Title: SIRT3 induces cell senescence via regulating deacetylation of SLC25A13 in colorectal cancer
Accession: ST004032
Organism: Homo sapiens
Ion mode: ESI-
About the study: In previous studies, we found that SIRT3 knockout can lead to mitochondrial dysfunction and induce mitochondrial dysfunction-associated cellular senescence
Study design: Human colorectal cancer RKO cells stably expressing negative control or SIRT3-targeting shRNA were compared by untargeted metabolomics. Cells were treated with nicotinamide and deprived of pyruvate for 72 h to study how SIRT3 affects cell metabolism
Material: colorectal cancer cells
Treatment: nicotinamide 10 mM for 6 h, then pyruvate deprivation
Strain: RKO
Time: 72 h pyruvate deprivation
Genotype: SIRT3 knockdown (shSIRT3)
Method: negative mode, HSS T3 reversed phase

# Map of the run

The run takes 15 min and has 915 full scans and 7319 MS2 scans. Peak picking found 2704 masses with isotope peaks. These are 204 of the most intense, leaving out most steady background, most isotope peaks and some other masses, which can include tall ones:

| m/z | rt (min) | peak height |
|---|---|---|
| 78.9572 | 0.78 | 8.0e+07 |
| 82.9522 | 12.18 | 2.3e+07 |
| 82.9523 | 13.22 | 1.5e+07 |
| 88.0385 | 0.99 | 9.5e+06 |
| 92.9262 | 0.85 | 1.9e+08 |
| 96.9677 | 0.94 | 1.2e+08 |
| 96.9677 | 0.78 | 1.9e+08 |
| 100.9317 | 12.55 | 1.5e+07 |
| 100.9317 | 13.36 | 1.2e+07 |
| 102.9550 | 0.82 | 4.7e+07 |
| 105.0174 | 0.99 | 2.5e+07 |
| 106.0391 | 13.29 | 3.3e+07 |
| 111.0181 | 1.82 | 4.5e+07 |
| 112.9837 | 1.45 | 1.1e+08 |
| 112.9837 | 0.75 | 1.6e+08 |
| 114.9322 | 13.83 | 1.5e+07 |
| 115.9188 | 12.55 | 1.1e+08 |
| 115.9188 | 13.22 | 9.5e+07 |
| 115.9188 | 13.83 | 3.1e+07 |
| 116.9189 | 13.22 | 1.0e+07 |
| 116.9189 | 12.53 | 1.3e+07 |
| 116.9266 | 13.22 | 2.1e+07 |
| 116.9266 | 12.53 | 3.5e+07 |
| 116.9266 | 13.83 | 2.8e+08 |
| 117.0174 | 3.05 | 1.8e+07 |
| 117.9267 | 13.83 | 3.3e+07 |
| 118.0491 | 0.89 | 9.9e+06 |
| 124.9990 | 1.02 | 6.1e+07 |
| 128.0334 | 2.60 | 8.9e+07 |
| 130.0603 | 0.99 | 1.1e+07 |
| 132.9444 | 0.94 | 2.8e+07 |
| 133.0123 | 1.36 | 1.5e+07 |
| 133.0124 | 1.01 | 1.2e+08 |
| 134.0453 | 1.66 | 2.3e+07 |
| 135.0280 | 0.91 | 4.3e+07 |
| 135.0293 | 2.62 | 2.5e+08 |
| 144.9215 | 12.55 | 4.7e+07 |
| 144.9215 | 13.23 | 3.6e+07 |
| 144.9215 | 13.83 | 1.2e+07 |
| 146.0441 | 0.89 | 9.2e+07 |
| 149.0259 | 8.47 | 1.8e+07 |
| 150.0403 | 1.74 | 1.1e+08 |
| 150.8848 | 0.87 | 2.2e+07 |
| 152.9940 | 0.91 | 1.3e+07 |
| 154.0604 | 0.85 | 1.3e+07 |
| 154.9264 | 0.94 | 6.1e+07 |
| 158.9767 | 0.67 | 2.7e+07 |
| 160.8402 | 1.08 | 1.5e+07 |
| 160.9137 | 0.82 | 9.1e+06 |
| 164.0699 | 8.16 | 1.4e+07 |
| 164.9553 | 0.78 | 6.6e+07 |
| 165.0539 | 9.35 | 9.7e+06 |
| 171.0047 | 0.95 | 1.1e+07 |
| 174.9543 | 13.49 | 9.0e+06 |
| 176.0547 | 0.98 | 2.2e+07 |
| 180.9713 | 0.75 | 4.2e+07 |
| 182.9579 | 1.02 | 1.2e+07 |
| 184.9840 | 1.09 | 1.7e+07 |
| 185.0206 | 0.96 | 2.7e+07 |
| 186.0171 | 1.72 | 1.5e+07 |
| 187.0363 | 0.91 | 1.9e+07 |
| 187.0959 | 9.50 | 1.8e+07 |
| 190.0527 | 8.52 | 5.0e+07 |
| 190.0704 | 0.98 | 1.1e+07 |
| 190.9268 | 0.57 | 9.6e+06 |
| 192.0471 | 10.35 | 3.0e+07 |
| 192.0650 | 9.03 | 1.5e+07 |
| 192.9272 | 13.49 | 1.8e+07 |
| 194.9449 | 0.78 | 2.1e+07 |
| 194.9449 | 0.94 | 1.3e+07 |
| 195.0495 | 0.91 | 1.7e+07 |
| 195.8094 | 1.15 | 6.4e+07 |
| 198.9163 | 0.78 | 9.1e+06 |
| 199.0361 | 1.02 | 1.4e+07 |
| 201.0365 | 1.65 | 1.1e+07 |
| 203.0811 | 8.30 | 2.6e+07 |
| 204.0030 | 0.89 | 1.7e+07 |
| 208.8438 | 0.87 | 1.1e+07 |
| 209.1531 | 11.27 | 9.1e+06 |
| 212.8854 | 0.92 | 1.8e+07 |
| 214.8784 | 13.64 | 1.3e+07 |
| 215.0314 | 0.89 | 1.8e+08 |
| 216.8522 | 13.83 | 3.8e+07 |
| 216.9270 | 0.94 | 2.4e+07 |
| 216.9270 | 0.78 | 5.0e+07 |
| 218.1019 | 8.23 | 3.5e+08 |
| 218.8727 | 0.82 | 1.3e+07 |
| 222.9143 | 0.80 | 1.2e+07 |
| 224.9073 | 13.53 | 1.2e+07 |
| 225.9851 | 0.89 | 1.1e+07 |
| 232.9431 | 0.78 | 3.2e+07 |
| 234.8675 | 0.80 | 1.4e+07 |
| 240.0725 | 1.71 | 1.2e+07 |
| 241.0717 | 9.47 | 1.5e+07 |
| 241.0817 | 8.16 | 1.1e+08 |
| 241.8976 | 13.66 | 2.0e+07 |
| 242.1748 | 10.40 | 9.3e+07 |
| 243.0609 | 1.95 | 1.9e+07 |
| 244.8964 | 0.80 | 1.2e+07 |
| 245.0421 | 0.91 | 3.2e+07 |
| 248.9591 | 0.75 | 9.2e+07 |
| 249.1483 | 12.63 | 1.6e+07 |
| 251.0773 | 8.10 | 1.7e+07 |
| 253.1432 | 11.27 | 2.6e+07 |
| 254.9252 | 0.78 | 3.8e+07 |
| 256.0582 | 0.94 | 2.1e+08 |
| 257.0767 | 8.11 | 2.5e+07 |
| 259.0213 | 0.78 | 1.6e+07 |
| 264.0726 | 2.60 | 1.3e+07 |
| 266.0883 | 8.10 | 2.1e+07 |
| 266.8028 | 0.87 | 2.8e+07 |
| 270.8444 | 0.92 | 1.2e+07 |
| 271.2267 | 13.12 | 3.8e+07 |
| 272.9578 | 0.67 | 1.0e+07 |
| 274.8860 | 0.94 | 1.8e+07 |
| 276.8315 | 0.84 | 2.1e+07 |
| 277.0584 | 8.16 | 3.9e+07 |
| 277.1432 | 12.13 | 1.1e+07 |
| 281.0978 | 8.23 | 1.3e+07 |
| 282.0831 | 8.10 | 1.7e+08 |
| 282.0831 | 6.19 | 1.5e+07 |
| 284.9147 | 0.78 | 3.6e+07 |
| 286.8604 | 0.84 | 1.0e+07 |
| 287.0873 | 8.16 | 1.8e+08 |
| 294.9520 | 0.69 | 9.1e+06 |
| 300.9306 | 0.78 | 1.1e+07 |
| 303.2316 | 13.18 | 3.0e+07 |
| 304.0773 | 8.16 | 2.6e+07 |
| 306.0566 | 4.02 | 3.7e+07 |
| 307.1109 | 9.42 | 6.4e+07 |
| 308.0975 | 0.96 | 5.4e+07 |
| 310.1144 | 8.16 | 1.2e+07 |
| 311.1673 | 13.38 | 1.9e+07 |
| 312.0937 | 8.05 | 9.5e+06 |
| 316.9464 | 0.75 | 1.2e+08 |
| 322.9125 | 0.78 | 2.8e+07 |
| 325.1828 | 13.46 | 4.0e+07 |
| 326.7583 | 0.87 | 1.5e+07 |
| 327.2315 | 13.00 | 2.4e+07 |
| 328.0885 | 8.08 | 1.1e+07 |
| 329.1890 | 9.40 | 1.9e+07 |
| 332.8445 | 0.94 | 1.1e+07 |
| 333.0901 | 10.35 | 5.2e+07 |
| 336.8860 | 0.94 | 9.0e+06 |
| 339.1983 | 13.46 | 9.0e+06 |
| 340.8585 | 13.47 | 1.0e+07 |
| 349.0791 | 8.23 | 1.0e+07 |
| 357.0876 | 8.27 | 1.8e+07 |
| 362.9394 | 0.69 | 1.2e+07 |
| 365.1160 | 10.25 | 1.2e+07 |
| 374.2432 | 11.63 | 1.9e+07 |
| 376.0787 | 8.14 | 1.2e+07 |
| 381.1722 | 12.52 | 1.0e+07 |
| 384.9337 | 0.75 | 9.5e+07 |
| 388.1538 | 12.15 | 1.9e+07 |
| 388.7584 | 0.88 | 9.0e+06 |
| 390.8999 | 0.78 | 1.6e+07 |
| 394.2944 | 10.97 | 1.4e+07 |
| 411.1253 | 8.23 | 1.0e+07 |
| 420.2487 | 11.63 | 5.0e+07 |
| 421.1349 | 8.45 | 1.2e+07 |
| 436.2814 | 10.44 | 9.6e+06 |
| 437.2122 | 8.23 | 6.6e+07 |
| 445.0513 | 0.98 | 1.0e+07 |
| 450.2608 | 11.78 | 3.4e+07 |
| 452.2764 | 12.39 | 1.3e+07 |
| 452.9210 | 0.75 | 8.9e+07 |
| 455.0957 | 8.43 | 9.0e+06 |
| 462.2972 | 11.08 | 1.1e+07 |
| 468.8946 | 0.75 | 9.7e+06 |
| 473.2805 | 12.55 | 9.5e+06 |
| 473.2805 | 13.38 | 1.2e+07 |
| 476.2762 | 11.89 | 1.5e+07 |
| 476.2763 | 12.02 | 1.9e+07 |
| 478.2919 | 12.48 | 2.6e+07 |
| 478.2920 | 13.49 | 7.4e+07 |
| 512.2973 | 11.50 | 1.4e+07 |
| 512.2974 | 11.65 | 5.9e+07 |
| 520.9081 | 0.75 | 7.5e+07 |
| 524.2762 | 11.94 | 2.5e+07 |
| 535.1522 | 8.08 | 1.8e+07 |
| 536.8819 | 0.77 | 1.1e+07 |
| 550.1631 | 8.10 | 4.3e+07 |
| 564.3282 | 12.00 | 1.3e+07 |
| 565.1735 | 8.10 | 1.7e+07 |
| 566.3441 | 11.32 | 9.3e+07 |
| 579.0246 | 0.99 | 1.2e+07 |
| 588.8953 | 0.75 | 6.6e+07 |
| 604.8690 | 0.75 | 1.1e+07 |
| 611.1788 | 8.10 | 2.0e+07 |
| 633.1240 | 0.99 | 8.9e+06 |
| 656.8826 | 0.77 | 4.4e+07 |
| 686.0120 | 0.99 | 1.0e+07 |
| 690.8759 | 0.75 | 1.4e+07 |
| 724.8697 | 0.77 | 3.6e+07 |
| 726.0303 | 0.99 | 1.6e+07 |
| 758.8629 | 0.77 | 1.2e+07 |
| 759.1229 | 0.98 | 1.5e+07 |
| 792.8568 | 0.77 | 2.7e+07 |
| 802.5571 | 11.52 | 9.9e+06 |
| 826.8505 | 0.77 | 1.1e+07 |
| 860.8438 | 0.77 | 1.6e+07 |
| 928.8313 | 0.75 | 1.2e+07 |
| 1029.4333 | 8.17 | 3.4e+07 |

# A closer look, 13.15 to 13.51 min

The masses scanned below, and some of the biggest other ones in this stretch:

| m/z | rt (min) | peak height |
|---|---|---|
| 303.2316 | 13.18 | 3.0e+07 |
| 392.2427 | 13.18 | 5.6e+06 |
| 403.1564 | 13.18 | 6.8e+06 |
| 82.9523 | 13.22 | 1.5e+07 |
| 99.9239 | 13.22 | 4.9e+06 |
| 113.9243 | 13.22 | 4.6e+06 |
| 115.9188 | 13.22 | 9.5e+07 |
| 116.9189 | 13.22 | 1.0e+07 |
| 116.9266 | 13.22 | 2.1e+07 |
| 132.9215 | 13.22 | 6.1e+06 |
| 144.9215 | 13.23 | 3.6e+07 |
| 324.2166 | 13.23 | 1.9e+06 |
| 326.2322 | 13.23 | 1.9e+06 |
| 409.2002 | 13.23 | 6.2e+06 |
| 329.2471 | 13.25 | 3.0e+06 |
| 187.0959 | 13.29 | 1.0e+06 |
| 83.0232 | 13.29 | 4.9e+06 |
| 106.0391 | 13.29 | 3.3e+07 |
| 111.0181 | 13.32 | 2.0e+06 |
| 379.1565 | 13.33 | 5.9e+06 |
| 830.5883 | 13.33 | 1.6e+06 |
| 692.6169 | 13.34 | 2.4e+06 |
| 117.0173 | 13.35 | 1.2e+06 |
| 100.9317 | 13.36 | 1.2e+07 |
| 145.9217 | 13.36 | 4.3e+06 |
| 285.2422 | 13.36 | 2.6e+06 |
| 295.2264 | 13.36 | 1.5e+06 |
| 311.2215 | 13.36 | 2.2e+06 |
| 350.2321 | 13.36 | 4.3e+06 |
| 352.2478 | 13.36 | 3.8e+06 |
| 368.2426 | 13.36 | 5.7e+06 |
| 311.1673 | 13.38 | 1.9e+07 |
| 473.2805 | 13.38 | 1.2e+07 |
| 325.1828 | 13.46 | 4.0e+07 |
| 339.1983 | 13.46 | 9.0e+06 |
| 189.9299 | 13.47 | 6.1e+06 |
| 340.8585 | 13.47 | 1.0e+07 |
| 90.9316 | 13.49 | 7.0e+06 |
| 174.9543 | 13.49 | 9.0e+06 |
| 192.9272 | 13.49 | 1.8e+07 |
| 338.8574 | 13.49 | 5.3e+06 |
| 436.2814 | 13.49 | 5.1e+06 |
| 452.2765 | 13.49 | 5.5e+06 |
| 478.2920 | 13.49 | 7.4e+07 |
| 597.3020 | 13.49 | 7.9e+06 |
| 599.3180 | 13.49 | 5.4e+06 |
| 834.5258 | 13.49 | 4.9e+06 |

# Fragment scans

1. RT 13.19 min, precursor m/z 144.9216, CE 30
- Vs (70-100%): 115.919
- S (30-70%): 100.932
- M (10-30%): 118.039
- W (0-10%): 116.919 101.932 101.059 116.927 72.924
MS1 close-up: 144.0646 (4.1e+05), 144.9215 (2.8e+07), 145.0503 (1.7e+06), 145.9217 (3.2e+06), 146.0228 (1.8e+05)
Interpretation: Reads as inorganic or metal-containing ion. Confidence 0.80.

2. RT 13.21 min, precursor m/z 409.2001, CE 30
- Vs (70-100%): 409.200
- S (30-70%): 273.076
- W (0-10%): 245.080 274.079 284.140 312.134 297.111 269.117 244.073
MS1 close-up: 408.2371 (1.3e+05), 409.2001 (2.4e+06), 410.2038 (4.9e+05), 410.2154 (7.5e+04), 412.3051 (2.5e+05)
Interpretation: Ion C25H29O5-, likely [M-H]- of C25H30O5; structure open. Confidence 0.98.
Candidates for C25H30O5 [M-H]-, with the chance of each:
- CC(C)=CCC1C(C)=CCC2(C)C(=O)c3c(c(C=O)c(O)c(O)c3C(C)C)C(=O)C12 (0.14)
- Heliocide H4, CC(C)=CCC1C(C)=CCC2C(=O)c3c(C=O)c(O)c(O)c(C(C)C)c3C(=O)C21C (0.09)
- CC(C)=CCCC1=CCC2(C)C(=O)c3c(c(C=O)c(O)c(O)c3C(C)C)C(=O)C2C1 (0.09)
- CC(C)=CCCC1=CCC2C(=O)c3c(C=O)c(O)c(O)c(C(C)C)c3C(=O)C2(C)C1 (0.09)
- other (0.59)
Assigned peaks:
- 409.200 C25H29O5- precursor
- 297.111 C18H17O4-
- 273.076 C15H13O5-
- 269.117 C17H17O3-
- 245.080 C14H13O4-

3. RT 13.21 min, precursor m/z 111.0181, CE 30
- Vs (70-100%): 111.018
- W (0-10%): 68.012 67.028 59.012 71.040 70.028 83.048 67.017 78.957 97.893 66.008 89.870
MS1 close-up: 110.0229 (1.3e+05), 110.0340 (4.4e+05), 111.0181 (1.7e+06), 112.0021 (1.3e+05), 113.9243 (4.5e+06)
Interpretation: Losses from the precursor: HNCO to 68.012, CO2 to 67.028. No formula scored well. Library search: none.

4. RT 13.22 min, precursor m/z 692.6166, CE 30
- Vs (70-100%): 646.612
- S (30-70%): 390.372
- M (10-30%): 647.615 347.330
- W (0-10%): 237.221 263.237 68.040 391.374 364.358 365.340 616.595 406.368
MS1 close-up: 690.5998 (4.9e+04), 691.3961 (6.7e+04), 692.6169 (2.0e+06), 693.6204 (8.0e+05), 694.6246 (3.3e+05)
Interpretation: Ion formula C43H82NO5-; adduct and structure open. Confidence 1.00.
Assigned peaks:
- 646.612 C42H80NO3- (CH2O2 lost)
- 390.372 C26H48NO-
- 365.340 C24H45O2-
- 347.330 C24H43O-
- 263.237 C18H31O-
- 237.221 C16H29O-

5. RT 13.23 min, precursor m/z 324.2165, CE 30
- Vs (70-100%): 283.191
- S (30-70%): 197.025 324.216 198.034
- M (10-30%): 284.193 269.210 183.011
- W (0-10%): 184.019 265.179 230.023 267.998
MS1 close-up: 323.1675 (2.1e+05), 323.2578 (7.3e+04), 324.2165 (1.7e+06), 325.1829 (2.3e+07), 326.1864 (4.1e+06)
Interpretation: Ion formula C18H30NO4-; adduct and structure open. This ion alone may not settle the call.

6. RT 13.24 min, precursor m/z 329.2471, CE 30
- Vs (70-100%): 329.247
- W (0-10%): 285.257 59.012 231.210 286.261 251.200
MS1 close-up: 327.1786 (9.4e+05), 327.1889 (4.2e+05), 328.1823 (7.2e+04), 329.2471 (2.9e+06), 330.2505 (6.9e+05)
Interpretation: Ion C22H33O2-, likely [M-H]- of C22H34O2; structure open. Confidence 0.98. Class: Fatty Acyls.
Assigned peaks:
- 329.247 C22H33O2- precursor
- 285.257 C21H33- (CO2 lost)
- 251.200 C16H27O2- (C6H6 lost)
- 231.210 C17H27- (C5H6O2 lost)

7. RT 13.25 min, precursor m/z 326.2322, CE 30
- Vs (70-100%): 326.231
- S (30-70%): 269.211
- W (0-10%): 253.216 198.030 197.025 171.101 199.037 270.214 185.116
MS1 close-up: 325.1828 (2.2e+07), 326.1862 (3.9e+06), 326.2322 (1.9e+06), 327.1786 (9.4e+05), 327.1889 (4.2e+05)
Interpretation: Tentative composition C18H32NO4-. Confidence 0.69. The spectrum may be mixed.
Assigned peaks:
- 326.231 C18H32NO4- precursor
- 269.211 C16H29O3- (C2H3NO lost)
- 253.216 C16H29O2- (C2H3NO2 lost)
- 185.116 C10H17O3-
- 171.101 C9H15O3-

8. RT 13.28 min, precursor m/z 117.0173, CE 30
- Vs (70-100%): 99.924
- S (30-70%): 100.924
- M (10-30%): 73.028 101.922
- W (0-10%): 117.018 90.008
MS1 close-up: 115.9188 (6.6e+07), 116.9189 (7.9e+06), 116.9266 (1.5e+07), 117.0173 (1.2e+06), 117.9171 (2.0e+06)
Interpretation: Reads as inorganic or metal-containing ion. Confidence 0.80. The spectrum may be mixed.

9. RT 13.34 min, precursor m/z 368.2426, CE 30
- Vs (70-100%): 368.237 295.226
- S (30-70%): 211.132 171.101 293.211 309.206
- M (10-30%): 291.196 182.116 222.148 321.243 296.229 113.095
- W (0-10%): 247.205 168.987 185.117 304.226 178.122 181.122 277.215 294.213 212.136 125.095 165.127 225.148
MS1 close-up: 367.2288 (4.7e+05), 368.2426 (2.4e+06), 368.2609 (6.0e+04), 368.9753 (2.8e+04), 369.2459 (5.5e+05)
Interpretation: Losses from the precursor: CH2O2 + H2O to 304.226, C2H5NO2 to 293.211. No formula scored well. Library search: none.

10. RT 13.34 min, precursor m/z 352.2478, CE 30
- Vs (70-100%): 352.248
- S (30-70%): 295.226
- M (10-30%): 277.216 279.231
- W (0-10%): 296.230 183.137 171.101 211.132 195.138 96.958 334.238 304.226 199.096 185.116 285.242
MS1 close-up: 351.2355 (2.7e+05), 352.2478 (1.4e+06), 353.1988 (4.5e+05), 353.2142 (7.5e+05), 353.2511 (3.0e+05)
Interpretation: Ion formula C20H34NO4-; adduct and structure open. Confidence 0.94.
Assigned peaks:
- 352.248 C20H34NO4- precursor
- 304.226 C19H30NO2- (CH4O2 lost)
- 295.226 C18H31O3- (C2H3NO lost)
- 285.242 C17H33O3- (C3HNO lost)
- 279.231 C18H31O2- (C2H3NO2 lost)
- 277.216 C18H29O2- (C2H5NO2 lost)
- 211.132 C12H19O3-
- 199.096 C10H15O4-
- 195.138 C12H19O2-
- 183.137 C11H19O2-
- 171.101 C9H15O3-

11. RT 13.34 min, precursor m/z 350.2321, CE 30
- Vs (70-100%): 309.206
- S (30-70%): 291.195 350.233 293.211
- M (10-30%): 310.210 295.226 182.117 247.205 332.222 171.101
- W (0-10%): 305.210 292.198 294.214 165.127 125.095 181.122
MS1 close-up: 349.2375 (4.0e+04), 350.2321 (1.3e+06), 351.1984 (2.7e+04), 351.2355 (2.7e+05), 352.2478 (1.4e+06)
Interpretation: Ion C20H32NO4-, likely [M-H]- of C20H33NO4; structure open. Confidence 0.94.
Assigned peaks:
- 350.233 C20H32NO4- precursor
- 309.206 C18H29O4- (C2H3N lost)
- 305.210 C19H29O3- (CH3NO lost)
- 295.226 C18H31O3- (C2HNO lost)
- 293.211 C18H29O3- (C2H3NO lost)
- 291.195 C18H27O3- (C2H5NO lost)
- 247.205 C17H27O-
- 182.117 C10H16NO2-
- 181.122 C11H17O2-
- 171.101 C9H15O3-
- 165.127 C11H17O-

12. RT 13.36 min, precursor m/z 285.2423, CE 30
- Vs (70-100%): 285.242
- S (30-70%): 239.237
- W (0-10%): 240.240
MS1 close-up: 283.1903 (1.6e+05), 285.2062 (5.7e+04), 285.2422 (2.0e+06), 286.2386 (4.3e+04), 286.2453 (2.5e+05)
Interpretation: Ion formula C17H33O3-; adduct and structure open. Confidence 1.00.
Assigned peaks:
- 285.242 C17H33O3- precursor
- 239.237 C16H31O- (CH2O2 lost)

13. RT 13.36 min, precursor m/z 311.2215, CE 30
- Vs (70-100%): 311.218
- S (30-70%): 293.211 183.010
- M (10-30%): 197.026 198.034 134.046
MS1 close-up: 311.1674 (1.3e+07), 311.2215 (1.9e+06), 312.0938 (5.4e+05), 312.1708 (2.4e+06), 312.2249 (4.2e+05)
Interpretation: Tentative composition C18H31O4-. The spectrum may be mixed.

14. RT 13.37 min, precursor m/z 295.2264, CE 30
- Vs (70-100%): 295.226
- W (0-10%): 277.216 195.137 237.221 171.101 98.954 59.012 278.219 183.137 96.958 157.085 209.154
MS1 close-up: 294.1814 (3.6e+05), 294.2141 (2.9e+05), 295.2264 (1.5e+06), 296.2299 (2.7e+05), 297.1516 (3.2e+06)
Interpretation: Comes out with scan 11, which has this ion among its fragments, so it may be a piece formed before the scan. Without that clue: Likely the lipid FA 18:2;O (C18H32O3, [M-H]-). Confidence 0.72.
Assigned peaks:
- 295.226 C18H31O3- precursor
- 277.216 C18H29O2- (H2O lost)
- 237.221 C16H29O- (C2H2O2 lost)
- 209.154 C13H21O2- (C5H10O lost)
- 195.137 C12H19O2-
- 183.137 C11H19O2-
- 171.101 C9H15O3-
- 157.085 C8H13O3-

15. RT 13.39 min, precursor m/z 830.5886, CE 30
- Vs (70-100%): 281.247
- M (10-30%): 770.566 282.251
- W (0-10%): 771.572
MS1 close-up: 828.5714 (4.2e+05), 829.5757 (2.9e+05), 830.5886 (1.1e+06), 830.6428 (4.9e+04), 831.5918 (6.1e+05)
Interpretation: PC 18:1_18:1, C44H84NO8P, [M+HCOO]-; phosphatidylcholine by its class-specific fragments.
Assigned peaks:
- 770.566 C43H81NO8P- (C2H4O2 lost)
- 281.247 C18H33O2-

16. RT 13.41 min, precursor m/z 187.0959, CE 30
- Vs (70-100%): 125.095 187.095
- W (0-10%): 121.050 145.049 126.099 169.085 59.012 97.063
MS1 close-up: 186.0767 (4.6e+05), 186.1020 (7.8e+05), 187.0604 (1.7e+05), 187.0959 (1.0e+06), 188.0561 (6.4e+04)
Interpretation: No formula scored well. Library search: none.

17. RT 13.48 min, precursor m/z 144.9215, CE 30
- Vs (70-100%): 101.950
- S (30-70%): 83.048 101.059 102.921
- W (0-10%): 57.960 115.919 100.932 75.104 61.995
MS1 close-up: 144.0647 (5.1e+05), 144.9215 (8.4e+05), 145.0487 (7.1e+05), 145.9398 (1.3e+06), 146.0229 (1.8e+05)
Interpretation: Reads as inorganic or metal-containing ion. Confidence 0.80. The spectrum may be mixed.

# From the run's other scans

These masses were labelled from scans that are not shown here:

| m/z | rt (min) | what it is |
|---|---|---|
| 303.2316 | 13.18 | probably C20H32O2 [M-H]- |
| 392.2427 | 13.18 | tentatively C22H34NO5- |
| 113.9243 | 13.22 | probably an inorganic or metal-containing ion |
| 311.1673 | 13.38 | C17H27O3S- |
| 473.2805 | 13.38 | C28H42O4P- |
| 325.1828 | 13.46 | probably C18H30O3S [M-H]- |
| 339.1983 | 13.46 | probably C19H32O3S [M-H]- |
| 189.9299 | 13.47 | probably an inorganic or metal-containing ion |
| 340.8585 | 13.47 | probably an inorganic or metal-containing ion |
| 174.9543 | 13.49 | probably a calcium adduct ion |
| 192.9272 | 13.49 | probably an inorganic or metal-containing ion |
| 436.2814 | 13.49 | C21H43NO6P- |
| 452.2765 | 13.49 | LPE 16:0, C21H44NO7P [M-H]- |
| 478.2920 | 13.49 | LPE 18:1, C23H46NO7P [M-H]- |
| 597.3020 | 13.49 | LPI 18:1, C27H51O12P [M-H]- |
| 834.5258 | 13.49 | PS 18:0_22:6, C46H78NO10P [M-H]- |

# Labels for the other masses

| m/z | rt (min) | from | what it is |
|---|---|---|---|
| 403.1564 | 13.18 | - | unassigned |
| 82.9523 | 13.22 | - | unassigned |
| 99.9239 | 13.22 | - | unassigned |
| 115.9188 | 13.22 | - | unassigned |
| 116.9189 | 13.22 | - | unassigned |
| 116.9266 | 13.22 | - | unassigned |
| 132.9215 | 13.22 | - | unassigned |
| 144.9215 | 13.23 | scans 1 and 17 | probably an inorganic or metal-containing ion |
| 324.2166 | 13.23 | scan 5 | probably C18H30NO4- |
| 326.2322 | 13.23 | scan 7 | tentatively C18H32NO4- (the spectrum may be mixed) |
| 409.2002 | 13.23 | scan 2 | probably C25H30O5 [M-H]- |
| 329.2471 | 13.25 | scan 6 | probably C22H34O2 [M-H]- |
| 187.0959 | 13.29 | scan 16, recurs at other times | unassigned (perhaps background, or a peak's tail) |
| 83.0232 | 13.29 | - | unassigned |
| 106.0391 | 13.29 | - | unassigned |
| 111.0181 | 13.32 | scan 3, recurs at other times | unassigned (perhaps background, or a peak's tail) |
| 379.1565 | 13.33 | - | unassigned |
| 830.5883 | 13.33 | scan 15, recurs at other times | PC 18:1_18:1, C44H84NO8P [M+HCOO]- (perhaps background, or a peak's tail) |
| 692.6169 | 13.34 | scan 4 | C43H82NO5- |
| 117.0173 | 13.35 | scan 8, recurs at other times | probably an inorganic or metal-containing ion (perhaps background, or a peak's tail) |
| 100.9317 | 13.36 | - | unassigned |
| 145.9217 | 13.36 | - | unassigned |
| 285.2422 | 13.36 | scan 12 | C17H33O3- |
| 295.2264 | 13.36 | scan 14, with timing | likely FA 18:2;O, C18H32O3 [M-H]-, though it may just be an in-source fragment of the molecule that gives 352.2478 (C20H34NO4-) |
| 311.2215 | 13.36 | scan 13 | tentatively C18H31O4- (the spectrum may be mixed) |
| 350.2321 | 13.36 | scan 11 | probably C20H33NO4 [M-H]- |
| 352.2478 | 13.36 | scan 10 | C20H34NO4- |
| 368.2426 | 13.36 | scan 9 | unassigned |
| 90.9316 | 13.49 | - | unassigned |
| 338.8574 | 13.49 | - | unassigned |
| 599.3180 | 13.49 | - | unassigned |